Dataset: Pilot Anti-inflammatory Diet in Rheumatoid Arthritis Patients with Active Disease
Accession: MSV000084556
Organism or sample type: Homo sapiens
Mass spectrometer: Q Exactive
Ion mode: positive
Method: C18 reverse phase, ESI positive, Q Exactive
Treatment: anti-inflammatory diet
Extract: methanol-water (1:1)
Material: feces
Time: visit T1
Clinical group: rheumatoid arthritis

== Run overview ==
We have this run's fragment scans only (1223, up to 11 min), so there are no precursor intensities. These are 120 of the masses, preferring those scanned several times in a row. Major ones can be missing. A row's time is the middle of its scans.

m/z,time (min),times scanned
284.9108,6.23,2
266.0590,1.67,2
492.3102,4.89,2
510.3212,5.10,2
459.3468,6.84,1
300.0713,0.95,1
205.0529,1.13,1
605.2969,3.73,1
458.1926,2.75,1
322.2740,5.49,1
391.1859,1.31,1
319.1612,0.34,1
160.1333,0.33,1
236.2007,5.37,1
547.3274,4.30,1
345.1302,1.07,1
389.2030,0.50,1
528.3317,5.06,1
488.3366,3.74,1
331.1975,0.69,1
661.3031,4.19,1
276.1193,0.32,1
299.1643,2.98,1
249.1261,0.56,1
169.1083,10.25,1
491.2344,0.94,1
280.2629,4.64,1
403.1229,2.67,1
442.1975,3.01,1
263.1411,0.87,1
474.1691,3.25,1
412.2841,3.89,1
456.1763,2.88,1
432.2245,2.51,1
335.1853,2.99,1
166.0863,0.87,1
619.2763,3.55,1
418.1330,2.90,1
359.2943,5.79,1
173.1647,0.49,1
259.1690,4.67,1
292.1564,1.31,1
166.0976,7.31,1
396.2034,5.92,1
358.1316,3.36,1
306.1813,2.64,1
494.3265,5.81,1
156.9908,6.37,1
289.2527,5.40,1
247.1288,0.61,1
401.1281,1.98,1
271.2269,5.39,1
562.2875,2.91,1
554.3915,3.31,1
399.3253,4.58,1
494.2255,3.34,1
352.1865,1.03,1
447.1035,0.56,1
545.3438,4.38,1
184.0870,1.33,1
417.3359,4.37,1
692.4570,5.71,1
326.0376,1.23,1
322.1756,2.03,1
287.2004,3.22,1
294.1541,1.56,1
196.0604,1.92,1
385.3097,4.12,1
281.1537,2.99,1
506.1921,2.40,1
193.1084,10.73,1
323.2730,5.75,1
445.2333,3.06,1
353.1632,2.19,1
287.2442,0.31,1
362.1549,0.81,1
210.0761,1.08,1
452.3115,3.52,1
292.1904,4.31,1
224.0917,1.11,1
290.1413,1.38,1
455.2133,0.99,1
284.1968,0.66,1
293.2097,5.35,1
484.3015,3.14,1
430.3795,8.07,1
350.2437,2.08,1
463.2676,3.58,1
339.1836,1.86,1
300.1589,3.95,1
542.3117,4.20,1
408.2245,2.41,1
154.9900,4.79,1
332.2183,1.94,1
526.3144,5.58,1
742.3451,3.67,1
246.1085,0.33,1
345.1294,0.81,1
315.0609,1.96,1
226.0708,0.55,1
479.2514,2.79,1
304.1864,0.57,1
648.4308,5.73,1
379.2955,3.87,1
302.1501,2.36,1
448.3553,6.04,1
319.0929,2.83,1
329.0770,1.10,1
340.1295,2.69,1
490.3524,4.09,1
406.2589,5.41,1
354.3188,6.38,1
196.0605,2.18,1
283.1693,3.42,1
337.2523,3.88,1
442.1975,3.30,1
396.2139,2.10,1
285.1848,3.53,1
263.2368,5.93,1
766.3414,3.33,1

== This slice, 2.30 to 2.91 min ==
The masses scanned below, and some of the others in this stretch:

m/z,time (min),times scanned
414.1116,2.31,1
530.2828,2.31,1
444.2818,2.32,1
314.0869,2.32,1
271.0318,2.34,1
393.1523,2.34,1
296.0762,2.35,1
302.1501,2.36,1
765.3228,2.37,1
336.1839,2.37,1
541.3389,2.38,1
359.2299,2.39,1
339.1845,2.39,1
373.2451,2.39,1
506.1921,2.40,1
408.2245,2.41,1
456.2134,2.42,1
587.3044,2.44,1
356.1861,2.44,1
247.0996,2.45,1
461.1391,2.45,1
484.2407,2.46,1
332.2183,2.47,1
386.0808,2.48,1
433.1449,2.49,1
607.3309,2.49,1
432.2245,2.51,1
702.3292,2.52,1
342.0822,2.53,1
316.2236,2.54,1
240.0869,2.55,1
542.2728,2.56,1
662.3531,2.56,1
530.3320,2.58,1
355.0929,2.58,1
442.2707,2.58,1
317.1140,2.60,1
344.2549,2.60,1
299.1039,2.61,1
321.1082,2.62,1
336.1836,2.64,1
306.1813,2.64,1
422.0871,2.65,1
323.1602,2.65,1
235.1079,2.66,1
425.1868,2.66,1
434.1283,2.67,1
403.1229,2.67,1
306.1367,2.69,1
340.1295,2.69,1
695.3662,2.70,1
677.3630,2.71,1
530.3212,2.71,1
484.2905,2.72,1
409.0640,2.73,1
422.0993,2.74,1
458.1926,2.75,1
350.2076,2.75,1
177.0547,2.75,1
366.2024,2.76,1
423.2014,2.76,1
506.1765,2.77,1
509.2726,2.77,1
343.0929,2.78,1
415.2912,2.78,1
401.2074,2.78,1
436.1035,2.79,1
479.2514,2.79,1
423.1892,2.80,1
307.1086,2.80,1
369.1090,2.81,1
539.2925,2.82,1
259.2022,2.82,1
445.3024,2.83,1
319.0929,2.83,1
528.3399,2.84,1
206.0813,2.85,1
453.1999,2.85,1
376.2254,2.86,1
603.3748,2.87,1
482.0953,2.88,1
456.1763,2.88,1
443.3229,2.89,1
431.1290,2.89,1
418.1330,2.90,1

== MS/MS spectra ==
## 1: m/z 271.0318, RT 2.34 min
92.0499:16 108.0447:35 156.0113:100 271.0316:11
C9H10N4O2S2, seen as [M+H]+. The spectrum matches sulfamethizole, Cc1nnc(NS(=O)(=O)c2ccc(N)cc2)s1 (MSI level 2).
Peak formulas, by exact mass: 92.0499 = C6H6N+ from *c1ccc(N)cc1 | 108.0447 = C6H6NO+ loss of C3H5N3OS2 | 156.0113 = C6H6NO2S+ from *S(=O)(=O)c1ccc(N)cc1 | 271.0316 = C9H11N4O2S2+ precursor

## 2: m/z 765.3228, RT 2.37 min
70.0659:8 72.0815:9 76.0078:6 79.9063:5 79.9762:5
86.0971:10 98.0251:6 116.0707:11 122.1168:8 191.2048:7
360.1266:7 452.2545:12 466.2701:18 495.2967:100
Small ions: 116.0707 C5H10NO2+, 86.0971 C5H12N+, 72.0815 C4H10N+. No confident formula. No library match.

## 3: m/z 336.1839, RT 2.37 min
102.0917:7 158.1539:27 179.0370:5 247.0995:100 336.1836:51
[M+H]+, C18H26ClN3O, CCN(CCO)CCCC(C)Nc1ccnc2cc(Cl)ccc12, Hydroxychloroquine [level 2].
Peak formulas, by exact mass: 102.0917 = C5H12NO+ from *CN(CC)CCO | 158.1539 = C9H20NO+ from *C(C)CCCN(CC)CCO | 179.0370 = C9H8ClN2+ from *Nc1ccnc2cc(Cl)ccc12 | 247.0995 = C14H16ClN2+ from *CCCC(C)Nc1ccnc2cc(Cl)ccc12 | 336.1836 = C18H27ClN3O+ precursor

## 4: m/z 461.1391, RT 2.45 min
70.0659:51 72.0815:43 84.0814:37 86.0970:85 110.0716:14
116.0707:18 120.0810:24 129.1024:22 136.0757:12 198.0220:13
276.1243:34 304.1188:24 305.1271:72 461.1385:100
Small ions: 136.0757 C8H10NO+, 129.1024 C6H13N2O+, 120.0810 C8H10N+, 116.0707 C5H10NO2+, 110.0716 C5H8N3+, 86.0970 C5H12N+, 84.0814 C5H10N+. Commonly read as 120.0810 (phenylalanine immonium), 110.0716 (histidine immonium), 86.0970 (leucine or isoleucine immonium), though other structures fit. No confident formula. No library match.

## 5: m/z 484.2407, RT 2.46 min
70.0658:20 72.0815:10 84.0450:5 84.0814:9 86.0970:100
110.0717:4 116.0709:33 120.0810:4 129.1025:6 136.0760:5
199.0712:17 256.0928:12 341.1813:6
Small ions: 129.1025 C6H13N2O+, 116.0709 C5H10NO2+, 86.0970 C5H12N+, 84.0814 C5H10N+, 84.0450 C4H6NO+, 72.0815 C4H10N+, 70.0658 C4H8N+. Commonly read as 86.0970 (leucine or isoleucine immonium), 70.0658 (proline immonium), though other structures fit. No confident formula. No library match.

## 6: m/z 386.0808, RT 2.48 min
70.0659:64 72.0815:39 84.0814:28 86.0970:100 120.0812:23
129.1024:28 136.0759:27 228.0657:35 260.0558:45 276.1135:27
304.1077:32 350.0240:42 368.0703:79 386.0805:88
Likely formula C18H15N3O5S ([M+H]+, ion C18H16N3O5S+). Confidence 0.94.
Peak formulas, by exact mass: 70.0659 = C4H8N+ | 120.0812 = C8H10N+ | 136.0759 = C8H10NO+ | 260.0558 = C13H10NO5+ loss of C5H6N2S | 276.1135 = C17H14N3O+ loss of CH2O4S | 304.1077 = C18H14N3O2+ loss of H2O3S | 368.0703 = C18H14N3O4S+ loss of H2O | 386.0805 = C18H16N3O5S+ precursor

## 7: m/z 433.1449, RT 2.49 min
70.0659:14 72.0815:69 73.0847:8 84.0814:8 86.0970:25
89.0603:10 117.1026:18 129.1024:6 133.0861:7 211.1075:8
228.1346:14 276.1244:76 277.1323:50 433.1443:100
Ranked ion formulas (unconfirmed): C17H25N2O11+, score 0.66. If right, neutral C17H24N2O11, [M+H]+. Assuming C17H25N2O11+: peaks explained: 276.1244 C15H18NO4+, 211.1075 C10H15N2O3+, 133.0861 C6H13O3+, 129.1024 C6H13N2O+, 117.1026 C5H13N2O+, 89.0603 C4H9O2+, 86.0970 C5H12N+, 84.0814 C5H10N+, 72.0815 C4H10N+, 70.0659 C4H8N+. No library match.

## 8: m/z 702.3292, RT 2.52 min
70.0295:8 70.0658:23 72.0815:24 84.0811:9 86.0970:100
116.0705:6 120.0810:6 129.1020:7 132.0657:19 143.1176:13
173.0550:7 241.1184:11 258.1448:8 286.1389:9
Small ions: 132.0657 C5H10NO3+, 120.0810 C8H10N+, 116.0705 C5H10NO2+, 86.0970 C5H12N+, 84.0811 C5H10N+, 70.0658 C4H8N+. Commonly read as 86.0970 (leucine or isoleucine immonium), 70.0658 (proline immonium), though other structures fit. No confident formula. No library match.

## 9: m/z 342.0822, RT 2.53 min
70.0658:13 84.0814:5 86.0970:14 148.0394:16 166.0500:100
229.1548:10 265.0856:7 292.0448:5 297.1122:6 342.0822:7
Tentative composition C14H16NO9+. Confidence 0.53.
Peak formulas, by exact mass: 70.0658 = C4H8N+ | 84.0814 = C5H10N+ | 148.0394 = C8H6NO2+ loss of C6H10O7 | 166.0500 = C8H8NO3+ loss of C6H8O6 | 292.0448 = C13H10NO7+ | 342.0822 = C14H16NO9+ precursor

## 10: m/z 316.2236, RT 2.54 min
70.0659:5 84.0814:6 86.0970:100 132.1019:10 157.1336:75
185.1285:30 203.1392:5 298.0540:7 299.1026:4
Likely formula C15H29N3O4 ([M+H]+, ion C15H30N3O4+). Confidence 0.98.
Ranked candidates for C15H29N3O4 [M+H]+: Ala-Ile-Ile, CCC(C)C(NC(=O)C(NC(=O)C(C)N)C(C)CC)C(=O)O, p=0.08 | Ala-Ile-Leu, CCC(C)C(NC(=O)C(C)N)C(=O)NC(CC(C)C)C(=O)O, p=0.06 | Ala-Leu-Ile, CCC(C)C(NC(=O)C(CC(C)C)NC(=O)C(C)N)C(=O)O, p=0.05 | Ala-Leu-Leu, CC(C)CC(NC(=O)C(CC(C)C)NC(=O)C(C)N)C(=O)O, p=0.03 | not listed, p=0.78
Peak formulas, by exact mass: 70.0659 = C4H8N+ | 84.0814 = C5H10N+ | 86.0970 = C5H12N+ | 132.1019 = C6H14NO2+ loss of C9H16N2O2 | 157.1336 = C8H17N2O+ loss of C7H13NO3 | 185.1285 = C9H17N2O2+ loss of C6H13NO2 | 203.1392 = C9H19N2O3+ loss of C6H11NO

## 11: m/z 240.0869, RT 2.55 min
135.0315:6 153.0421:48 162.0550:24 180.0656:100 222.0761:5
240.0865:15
Likely formula C11H13NO5 ([M+H]+, ion C11H14NO5+). Confidence 1.00. Likely class: Carboxylic acids and derivatives.
Ranked candidates for C11H13NO5 [M+H]+: COC(=O)C(C)Nc1cc(C(=O)O)ccc1O (in silico), p=0.20 | not listed, p=0.80
Peak formulas, by exact mass: 153.0421 = C7H7NO3+• | 162.0550 = C9H8NO2+ loss of C2H6O3 | 180.0656 = C9H10NO3+ loss of C2H4O2 | 222.0761 = C11H12NO4+ loss of H2O | 240.0865 = C11H14NO5+ precursor

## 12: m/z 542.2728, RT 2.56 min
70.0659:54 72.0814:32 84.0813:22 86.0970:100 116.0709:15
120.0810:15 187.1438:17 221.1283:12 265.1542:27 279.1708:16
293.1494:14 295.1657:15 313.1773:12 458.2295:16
Likely formula C25H39N3O10 ([M+H]+, ion C25H40N3O10+). Confidence 0.90. Likely class: Carboxylic acids and derivatives.
Ranked candidates for C25H39N3O10 [M+H]+: CCC(C)C(NC(=O)C(NCC(=O)C(O)C(O)C(O)CO)C(C)O)C(=O)NC(Cc1ccccc1)C(=O)O (in silico), p=0.17 | not listed, p=0.83
Peak formulas, by exact mass: 70.0659 = C4H8N+ | 72.0814 = C4H10N+ | 84.0813 = C5H10N+ | 86.0970 = C5H12N+ | 116.0709 = C5H10NO2+ | 120.0810 = C8H10N+ | 187.1438 = C9H19N2O2+ | 221.1283 = C12H17N2O2+ | 265.1542 = C14H21N2O3+ | 279.1708 = C15H23N2O3+ | 293.1494 = C15H21N2O4+ | 295.1657 = C15H23N2O4+ | 313.1773 = C15H25N2O5+ | 458.2295 = C24H32N3O6+

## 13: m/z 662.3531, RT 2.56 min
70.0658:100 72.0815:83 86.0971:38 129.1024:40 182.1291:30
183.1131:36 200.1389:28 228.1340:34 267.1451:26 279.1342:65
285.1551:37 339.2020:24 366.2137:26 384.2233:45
Likely formula C31H47N7O9 ([M+H]+, ion C31H48N7O9+). Confidence 0.86.
Ranked candidates for C31H47N7O9 [M+H]+: CC(C)C(NC(=O)C(N)CCC(N)=O)C(=O)NCC(=O)NC(C(=O)N1CCCC1C(=O)NC(Cc1ccc(O)cc1)C(=O)O)C(C)C (in silico), p=0.19 | not listed, p=0.81
Peak formulas, by exact mass: 70.0658 = C4H8N+ | 72.0815 = C4H10N+ | 86.0971 = C5H12N+ | 129.1024 = C6H13N2O+ | 182.1291 = C9H16N3O+ | 183.1131 = C9H15N2O2+ | 200.1389 = C9H18N3O2+ | 228.1340 = C10H18N3O3+ | 279.1342 = C14H19N2O4+

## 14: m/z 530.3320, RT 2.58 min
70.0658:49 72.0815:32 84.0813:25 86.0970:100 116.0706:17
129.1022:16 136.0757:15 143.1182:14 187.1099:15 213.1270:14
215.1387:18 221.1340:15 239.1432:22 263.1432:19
Tentative composition C23H44N7O7+. Confidence 0.66.
Peak formulas, by exact mass: 70.0658 = C4H8N+ | 72.0815 = C4H10N+ | 84.0813 = C5H10N+ | 86.0970 = C5H12N+ | 116.0706 = C5H10NO2+ | 129.1022 = C6H13N2O+ | 136.0757 = C8H10NO+ | 143.1182 = C7H15N2O+ | 187.1099 = C11H13N3+• | 213.1270 = C15H17O+ | 215.1387 = C10H19N2O3+ | 239.1432 = C17H19O+

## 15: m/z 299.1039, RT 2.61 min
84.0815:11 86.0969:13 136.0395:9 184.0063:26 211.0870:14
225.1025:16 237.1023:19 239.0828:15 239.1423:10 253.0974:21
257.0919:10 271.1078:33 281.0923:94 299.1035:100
Likely formula C16H14N2O4 ([M+H]+, ion C16H15N2O4+). Confidence 0.71.
Ranked candidates for C16H14N2O4 [M+H]+: Nybomycin, Cc1cc(=O)n2c3c(c4c(cc13)c(CO)cc(=O)n4C)OC2, p=0.11 | not listed, p=0.89
Peak formulas, by exact mass: 136.0395 = C7H6NO2+ loss of C9H9NO2 | 211.0870 = C13H11N2O+ loss of C3H4O3 | 225.1025 = C14H13N2O+ loss of C2H2O3 | 237.1023 = C15H13N2O+ loss of CH2O3 | 239.0828 = C14H11N2O2+ loss of C2H4O2 | 253.0974 = C15H13N2O2+ loss of CH2O2 | 257.0919 = C14H13N2O3+ loss of C2H2O | 271.1078 = C15H15N2O3+ loss of CO | 281.0923 = C16H13N2O3+ loss of H2O | 299.1035 = C16H15N2O4+ precursor

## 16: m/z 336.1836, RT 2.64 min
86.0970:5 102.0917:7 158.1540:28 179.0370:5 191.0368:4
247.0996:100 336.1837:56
Hydroxychloroquine, C18H26ClN3O, [M+H]+, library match (level 2). SMILES CCN(CCO)CCCC(C)Nc1ccnc2cc(Cl)ccc12. Compound class: Quinolines and derivatives.
Peak formulas, by exact mass: 102.0917 = C5H12NO+ from *CN(CC)CCO | 158.1540 = C9H20NO+ from *C(C)CCCN(CC)CCO | 179.0370 = C9H8ClN2+ from *Nc1ccnc2cc(Cl)ccc12 | 191.0368 = C10H8ClN2+ loss of C8H19NO | 247.0996 = C14H16ClN2+ from *CCCC(C)Nc1ccnc2cc(Cl)ccc12 | 336.1837 = C18H27ClN3O+ precursor

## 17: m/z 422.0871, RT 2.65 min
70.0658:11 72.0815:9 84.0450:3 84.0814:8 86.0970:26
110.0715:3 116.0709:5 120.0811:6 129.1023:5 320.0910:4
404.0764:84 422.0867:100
Neutral losses: H2O to 404.0764. Ranked ion formulas (unconfirmed): C22H16NO8+, score 0.87; C14H20N3O10S+, score 0.12. Assuming C22H16NO8+: assigned product ions: 404.0764 C22H14NO7+, 320.0910 C19H14NO4+, 84.0450 C4H6NO+. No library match.

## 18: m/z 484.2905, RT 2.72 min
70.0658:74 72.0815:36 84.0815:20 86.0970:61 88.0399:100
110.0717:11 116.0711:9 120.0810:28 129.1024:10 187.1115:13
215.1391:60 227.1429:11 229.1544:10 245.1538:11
Small ions: 129.1024 C6H13N2O+, 120.0810 C8H10N+, 116.0711 C5H10NO2+, 110.0717 C5H8N3+, 88.0399 C3H6NO2+, 86.0970 C5H12N+, 84.0815 C5H10N+, 72.0815 C4H10N+, 70.0658 C4H8N+. Commonly read as 120.0810 (phenylalanine immonium), 86.0970 (leucine or isoleucine immonium), 84.0815 (lysine or pipecolate immonium), though other structures fit. No confident formula. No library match.

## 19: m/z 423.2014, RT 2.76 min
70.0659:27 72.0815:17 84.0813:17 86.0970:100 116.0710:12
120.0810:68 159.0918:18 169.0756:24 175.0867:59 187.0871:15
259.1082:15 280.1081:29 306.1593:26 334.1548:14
Small ions: 159.0918 C10H11N2+, 120.0810 C8H10N+, 116.0710 C5H10NO2+, 86.0970 C5H12N+, 84.0813 C5H10N+. Commonly read as 159.0918 (tryptophan immonium), 120.0810 (phenylalanine immonium), 86.0970 (leucine or isoleucine immonium), though other structures fit. No confident formula. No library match.

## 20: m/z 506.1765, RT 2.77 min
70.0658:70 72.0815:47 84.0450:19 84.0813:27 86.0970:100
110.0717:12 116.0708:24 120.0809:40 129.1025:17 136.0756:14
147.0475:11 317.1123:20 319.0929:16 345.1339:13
Small ions: 136.0756 C8H10NO+, 129.1025 C6H13N2O+, 120.0809 C8H10N+, 116.0708 C5H10NO2+, 110.0717 C5H8N3+, 86.0970 C5H12N+, 84.0813 C5H10N+, 84.0450 C4H6NO+, 72.0815 C4H10N+, 70.0658 C4H8N+. Commonly read as 120.0809 (phenylalanine immonium), 86.0970 (leucine or isoleucine immonium), 84.0813 (lysine or pipecolate immonium), though other structures fit. No confident formula. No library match.

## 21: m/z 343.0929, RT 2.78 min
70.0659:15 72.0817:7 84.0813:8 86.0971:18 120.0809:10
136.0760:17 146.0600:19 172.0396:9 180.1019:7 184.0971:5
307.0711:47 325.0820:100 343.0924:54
Composition C17H15N2O6+; not identified further. A better scan would help confirm this. Confidence 0.92.
Peak formulas, by exact mass: 70.0659 = C4H8N+ | 120.0809 = C8H10N+ | 136.0760 = C8H10NO+ | 146.0600 = C9H8NO+ loss of C8H7NO5 | 172.0396 = C10H6NO2+ loss of C7H9NO4 | 307.0711 = C17H11N2O4+ loss of 2 H2O | 325.0820 = C17H13N2O5+ loss of H2O | 343.0924 = C17H15N2O6+ precursor

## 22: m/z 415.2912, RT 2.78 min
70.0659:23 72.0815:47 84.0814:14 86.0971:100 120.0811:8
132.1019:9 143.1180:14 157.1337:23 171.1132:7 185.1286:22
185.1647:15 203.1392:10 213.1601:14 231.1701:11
Likely formula C20H38N4O5 ([M+H]+, ion C20H39N4O5+). Confidence 0.95.
Peak formulas, by exact mass: 70.0659 = C4H8N+ | 72.0815 = C4H10N+ | 84.0814 = C5H10N+ | 86.0971 = C5H12N+ | 120.0811 = C8H10N+ | 132.1019 = C6H14NO2+ | 143.1180 = C7H15N2O+ | 157.1337 = C8H17N2O+ | 171.1132 = C8H15N2O2+ | 185.1286 = C9H17N2O2+ | 185.1647 = C10H21N2O+ | 203.1392 = C9H19N2O3+ | 213.1601 = C11H21N2O2+ | 231.1701 = C11H23N2O3+ loss of C9H16N2O2

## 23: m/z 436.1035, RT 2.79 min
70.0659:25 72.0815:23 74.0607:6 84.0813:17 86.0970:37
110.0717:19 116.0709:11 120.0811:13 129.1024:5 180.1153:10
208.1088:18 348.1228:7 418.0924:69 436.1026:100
Small ions: 129.1024 C6H13N2O+, 120.0811 C8H10N+, 116.0709 C5H10NO2+, 110.0717 C5H8N3+, 86.0970 C5H12N+, 84.0813 C5H10N+, 74.0607 C3H8NO+. Commonly read as 120.0811 (phenylalanine immonium), 110.0717 (histidine immonium), 86.0970 (leucine or isoleucine immonium), though other structures fit. No confident formula. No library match.

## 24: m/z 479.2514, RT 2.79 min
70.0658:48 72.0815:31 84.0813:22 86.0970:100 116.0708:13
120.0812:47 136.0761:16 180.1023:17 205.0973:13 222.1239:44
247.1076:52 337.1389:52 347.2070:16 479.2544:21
Likely formula C23H34N4O7 ([M+H]+, ion C23H35N4O7+). Confidence 0.90.
Peak formulas, by exact mass: 70.0658 = C4H8N+ | 72.0815 = C4H10N+ | 84.0813 = C5H10N+ | 86.0970 = C5H12N+ | 116.0708 = C5H10NO2+ | 120.0812 = C8H10N+ | 136.0761 = C8H10NO+ | 180.1023 = C10H14NO2+ | 205.0973 = C11H13N2O2+ | 222.1239 = C11H16N3O2+ | 247.1076 = C13H15N2O3+ | 337.1389 = C16H21N2O6+ loss of C7H14N2O | 479.2544 = C23H35N4O7+ precursor

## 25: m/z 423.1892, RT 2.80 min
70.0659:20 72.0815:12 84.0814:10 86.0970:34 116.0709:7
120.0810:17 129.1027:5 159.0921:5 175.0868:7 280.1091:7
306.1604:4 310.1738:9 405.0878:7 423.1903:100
Likely formula C22H28N2O5 ([M+Na]+, ion C22H28N2NaO5+). This ion alone may not settle the call. Confidence 0.84.
Peak formulas, by exact mass: 70.0659 = C4H8N+ | 72.0815 = C4H10N+ | 84.0814 = C5H10N+ | 86.0970 = C5H12N+ | 116.0709 = C5H10NO2+ | 120.0810 = C8H10N+ | 129.1027 = C6H13N2O+ | 159.0921 = C10H11N2+ | 175.0868 = C10H11N2O+ | 306.1604 = C19H23NaO2+• | 423.1903 = C22H28N2NaO5+ precursor

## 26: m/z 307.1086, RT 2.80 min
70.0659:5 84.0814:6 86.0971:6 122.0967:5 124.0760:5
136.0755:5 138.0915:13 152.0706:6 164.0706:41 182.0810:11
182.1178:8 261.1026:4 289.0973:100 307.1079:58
Tentative composition C18H15N2O3+. A better scan would help confirm this. Confidence 0.79.
Peak formulas, by exact mass: 70.0659 = C4H8N+ | 136.0755 = C8H10NO+ loss of C10H5NO2 | 152.0706 = C8H10NO2+ loss of C10H5NO | 164.0706 = C9H10NO2+ loss of C9H5NO | 261.1026 = C17H13N2O+ loss of CH2O2 | 289.0973 = C18H13N2O2+ loss of H2O | 307.1079 = C18H15N2O3+ precursor

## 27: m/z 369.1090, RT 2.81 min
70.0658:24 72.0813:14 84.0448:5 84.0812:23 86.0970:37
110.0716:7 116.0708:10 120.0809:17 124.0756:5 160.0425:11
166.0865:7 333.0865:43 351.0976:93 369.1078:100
Tentative composition C19H17N2O6+. Confidence 0.65.
Ranked candidates for C19H16N2O6 [M+H]+: CCc1cc(-c2n[nH]c(C(=O)O)c2-c2ccc3c(c2)OCO3)c(O)cc1O, p=0.45 | not listed, p=0.55
Peak formulas, by exact mass: 70.0658 = C4H8N+ | 84.0448 = C4H6NO+ | 84.0812 = C5H10N+ | 116.0708 = C5H10NO2+ | 120.0809 = C8H10N+ | 124.0756 = C7H10NO+ | 166.0865 = C9H12NO2+ | 333.0865 = C19H13N2O4+ loss of 2 H2O | 351.0976 = C19H15N2O5+ loss of H2O | 369.1078 = C19H17N2O6+ precursor

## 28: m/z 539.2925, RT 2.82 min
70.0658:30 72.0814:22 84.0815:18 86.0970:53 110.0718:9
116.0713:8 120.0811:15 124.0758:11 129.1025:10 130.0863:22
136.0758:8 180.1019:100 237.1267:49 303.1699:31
Small ions: 136.0758 C8H10NO+, 130.0863 C6H12NO2+, 129.1025 C6H13N2O+, 124.0758 C7H10NO+, 120.0811 C8H10N+, 116.0713 C5H10NO2+, 110.0718 C5H8N3+, 86.0970 C5H12N+, 84.0815 C5H10N+, 72.0814 C4H10N+, 70.0658 C4H8N+. Commonly read as 86.0970 (leucine or isoleucine immonium), 84.0815 (lysine or pipecolate immonium), 70.0658 (proline immonium), though other structures fit. Ranked ion formulas (unconfirmed): C22H43N4O11+, score 0.09. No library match.

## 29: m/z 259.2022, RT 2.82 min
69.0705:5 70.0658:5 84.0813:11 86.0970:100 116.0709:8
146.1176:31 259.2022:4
[M+H]+ of C13H26N2O3; a weak lead is Leu-leu-ome, COC(=O)C(CC(C)C)NC(=O)C(N)CC(C)C or something close to it. Confidence 0.51. Likely class: Carboxylic acids and derivatives.
Peak formulas, by exact mass: 69.0705 = C5H9+ loss of C8H18N2O3 | 70.0658 = C4H8N+ loss of C9H19NO3 | 84.0813 = C5H10N+ loss of C8H17NO3 | 86.0970 = C5H12N+ loss of C8H15NO3 | 116.0709 = C5H10NO2+ loss of C8H17NO | 146.1176 = C7H16NO2+ loss of C6H11NO | 259.2022 = C13H27N2O3+ precursor

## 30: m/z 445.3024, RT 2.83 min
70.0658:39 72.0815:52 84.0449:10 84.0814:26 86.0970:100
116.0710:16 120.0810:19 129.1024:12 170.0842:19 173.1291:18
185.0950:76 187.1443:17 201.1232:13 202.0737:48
Likely formula C21H40N4O6 ([M+H]+, ion C21H41N4O6+). A better scan would help confirm this. Confidence 0.84.
Peak formulas, by exact mass: 70.0658 = C4H8N+ | 72.0815 = C4H10N+ | 84.0449 = C4H6NO+ | 84.0814 = C5H10N+ | 86.0970 = C5H12N+ | 116.0710 = C5H10NO2+ | 120.0810 = C8H10N+ | 129.1024 = C6H13N2O+ | 170.0842 = C11H10N2+• | 173.1291 = C8H17N2O2+ | 185.0950 = C11H11N3+• | 187.1443 = C9H19N2O2+ | 201.1232 = C9H17N2O3+ | 202.0737 = C11H10N2O2+•

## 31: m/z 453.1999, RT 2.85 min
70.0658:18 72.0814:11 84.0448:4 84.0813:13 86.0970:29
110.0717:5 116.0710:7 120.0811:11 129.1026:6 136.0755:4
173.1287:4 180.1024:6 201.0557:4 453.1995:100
Small ions: 173.1287 C8H17N2O2+, 129.1026 C6H13N2O+, 120.0811 C8H10N+, 116.0710 C5H10NO2+, 110.0717 C5H8N3+, 86.0970 C5H12N+, 84.0813 C5H10N+, 84.0448 C4H6NO+, 72.0814 C4H10N+. Commonly read as 120.0811 (phenylalanine immonium), 110.0717 (histidine immonium), 86.0970 (leucine or isoleucine immonium), though other structures fit. No confident formula. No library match.

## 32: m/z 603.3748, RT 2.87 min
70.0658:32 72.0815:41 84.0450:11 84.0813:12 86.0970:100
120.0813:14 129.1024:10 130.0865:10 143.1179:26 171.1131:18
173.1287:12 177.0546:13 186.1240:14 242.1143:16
Small ions: 173.1287 C8H17N2O2+, 171.1131 C8H15N2O2+, 143.1179 C7H15N2O+, 130.0865 C6H12NO2+, 129.1024 C6H13N2O+, 120.0813 C8H10N+, 86.0970 C5H12N+, 84.0813 C5H10N+, 84.0450 C4H6NO+, 72.0815 C4H10N+. Commonly read as 86.0970 (leucine or isoleucine immonium), though other structures fit. No confident formula. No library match.

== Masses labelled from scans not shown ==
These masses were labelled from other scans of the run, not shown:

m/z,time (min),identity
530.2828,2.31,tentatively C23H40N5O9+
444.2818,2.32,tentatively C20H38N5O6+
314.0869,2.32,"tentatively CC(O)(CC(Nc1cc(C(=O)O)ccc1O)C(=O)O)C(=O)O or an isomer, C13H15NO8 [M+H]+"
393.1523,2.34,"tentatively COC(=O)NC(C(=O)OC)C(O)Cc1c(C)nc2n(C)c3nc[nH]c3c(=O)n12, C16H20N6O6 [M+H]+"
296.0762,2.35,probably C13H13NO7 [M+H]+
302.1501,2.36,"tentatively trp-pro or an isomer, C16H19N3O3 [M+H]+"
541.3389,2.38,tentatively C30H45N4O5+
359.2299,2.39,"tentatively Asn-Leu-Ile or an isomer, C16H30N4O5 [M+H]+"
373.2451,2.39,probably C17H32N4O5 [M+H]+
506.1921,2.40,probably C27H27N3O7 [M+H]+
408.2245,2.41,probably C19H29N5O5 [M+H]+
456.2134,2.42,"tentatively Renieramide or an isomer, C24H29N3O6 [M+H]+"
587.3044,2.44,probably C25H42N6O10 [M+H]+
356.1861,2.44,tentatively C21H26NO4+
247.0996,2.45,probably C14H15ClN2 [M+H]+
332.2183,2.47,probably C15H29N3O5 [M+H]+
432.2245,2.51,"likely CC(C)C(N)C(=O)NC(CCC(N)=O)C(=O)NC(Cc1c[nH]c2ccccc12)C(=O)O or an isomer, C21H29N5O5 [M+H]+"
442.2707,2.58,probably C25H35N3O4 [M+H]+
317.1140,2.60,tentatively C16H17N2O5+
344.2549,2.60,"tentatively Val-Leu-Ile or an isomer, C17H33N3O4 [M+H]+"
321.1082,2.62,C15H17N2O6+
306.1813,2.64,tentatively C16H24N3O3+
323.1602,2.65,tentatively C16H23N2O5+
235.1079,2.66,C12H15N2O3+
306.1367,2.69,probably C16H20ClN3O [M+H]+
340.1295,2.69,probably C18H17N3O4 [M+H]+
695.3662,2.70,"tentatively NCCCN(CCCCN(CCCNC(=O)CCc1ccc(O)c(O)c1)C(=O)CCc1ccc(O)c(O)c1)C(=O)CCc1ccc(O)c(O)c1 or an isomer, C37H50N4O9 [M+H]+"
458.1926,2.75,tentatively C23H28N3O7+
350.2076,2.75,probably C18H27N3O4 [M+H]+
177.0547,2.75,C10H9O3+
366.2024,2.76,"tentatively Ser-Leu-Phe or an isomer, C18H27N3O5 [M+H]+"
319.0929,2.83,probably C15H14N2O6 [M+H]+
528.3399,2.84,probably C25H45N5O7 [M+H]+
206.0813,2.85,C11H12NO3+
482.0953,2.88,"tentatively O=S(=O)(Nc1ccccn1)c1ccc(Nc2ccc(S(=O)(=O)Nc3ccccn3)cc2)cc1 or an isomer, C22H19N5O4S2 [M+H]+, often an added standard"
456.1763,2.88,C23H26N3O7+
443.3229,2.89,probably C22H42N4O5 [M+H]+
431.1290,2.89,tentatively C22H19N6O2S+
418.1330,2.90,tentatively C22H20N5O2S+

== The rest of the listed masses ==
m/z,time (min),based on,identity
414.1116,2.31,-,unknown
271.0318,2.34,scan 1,"putatively sulfamethizole, C9H10N4O2S2 [M+H]+, often an added standard"
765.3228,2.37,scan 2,unknown
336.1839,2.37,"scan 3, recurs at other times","putatively Hydroxychloroquine, C18H26ClN3O [M+H]+ (perhaps background, or a peak's tail)"
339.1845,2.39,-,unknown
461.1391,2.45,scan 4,unknown
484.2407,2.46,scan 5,unknown
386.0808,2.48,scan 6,probably C18H15N3O5S [M+H]+
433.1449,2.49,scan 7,unknown
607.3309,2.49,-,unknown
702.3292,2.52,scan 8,unknown
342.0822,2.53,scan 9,tentatively C14H16NO9+
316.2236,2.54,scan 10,probably C15H29N3O4 [M+H]+
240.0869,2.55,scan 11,probably C11H13NO5 [M+H]+
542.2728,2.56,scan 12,probably C25H39N3O10 [M+H]+
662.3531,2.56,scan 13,probably C31H47N7O9 [M+H]+
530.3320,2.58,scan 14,tentatively C23H44N7O7+
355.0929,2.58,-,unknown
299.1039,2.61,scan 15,probably C16H14N2O4 [M+H]+
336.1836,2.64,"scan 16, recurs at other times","putatively Hydroxychloroquine, C18H26ClN3O [M+H]+ (perhaps background, or a peak's tail)"
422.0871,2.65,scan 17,unknown
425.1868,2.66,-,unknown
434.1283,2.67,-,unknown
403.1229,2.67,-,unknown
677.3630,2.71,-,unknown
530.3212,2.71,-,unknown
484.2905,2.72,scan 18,unknown
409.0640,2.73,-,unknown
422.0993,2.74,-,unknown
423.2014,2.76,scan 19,unknown
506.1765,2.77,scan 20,unknown
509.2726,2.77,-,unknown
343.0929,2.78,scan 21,probably C17H15N2O6+
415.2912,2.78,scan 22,probably C20H38N4O5 [M+H]+
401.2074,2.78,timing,probably [M+H]+ of the molecule that gives 423.1892 (C22H28N2O5)
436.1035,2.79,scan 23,unknown
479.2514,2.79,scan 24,probably C23H34N4O7 [M+H]+
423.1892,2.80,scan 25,probably C22H28N2O5 [M+Na]+
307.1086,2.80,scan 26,tentatively C18H15N2O3+
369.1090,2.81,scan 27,tentatively C19H17N2O6+
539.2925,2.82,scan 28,unknown
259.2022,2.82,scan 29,"tentatively Leu-leu-ome or an isomer, C13H26N2O3 [M+H]+"
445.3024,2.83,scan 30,probably C21H40N4O6 [M+H]+
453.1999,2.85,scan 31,unknown
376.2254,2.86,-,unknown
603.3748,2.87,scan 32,unknown

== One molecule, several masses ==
- At 2.80 min, 2 masses probably come from one molecule, C22H28N2O5: 423.1892 [M+Na]+ and 401.2074 [M+H]+.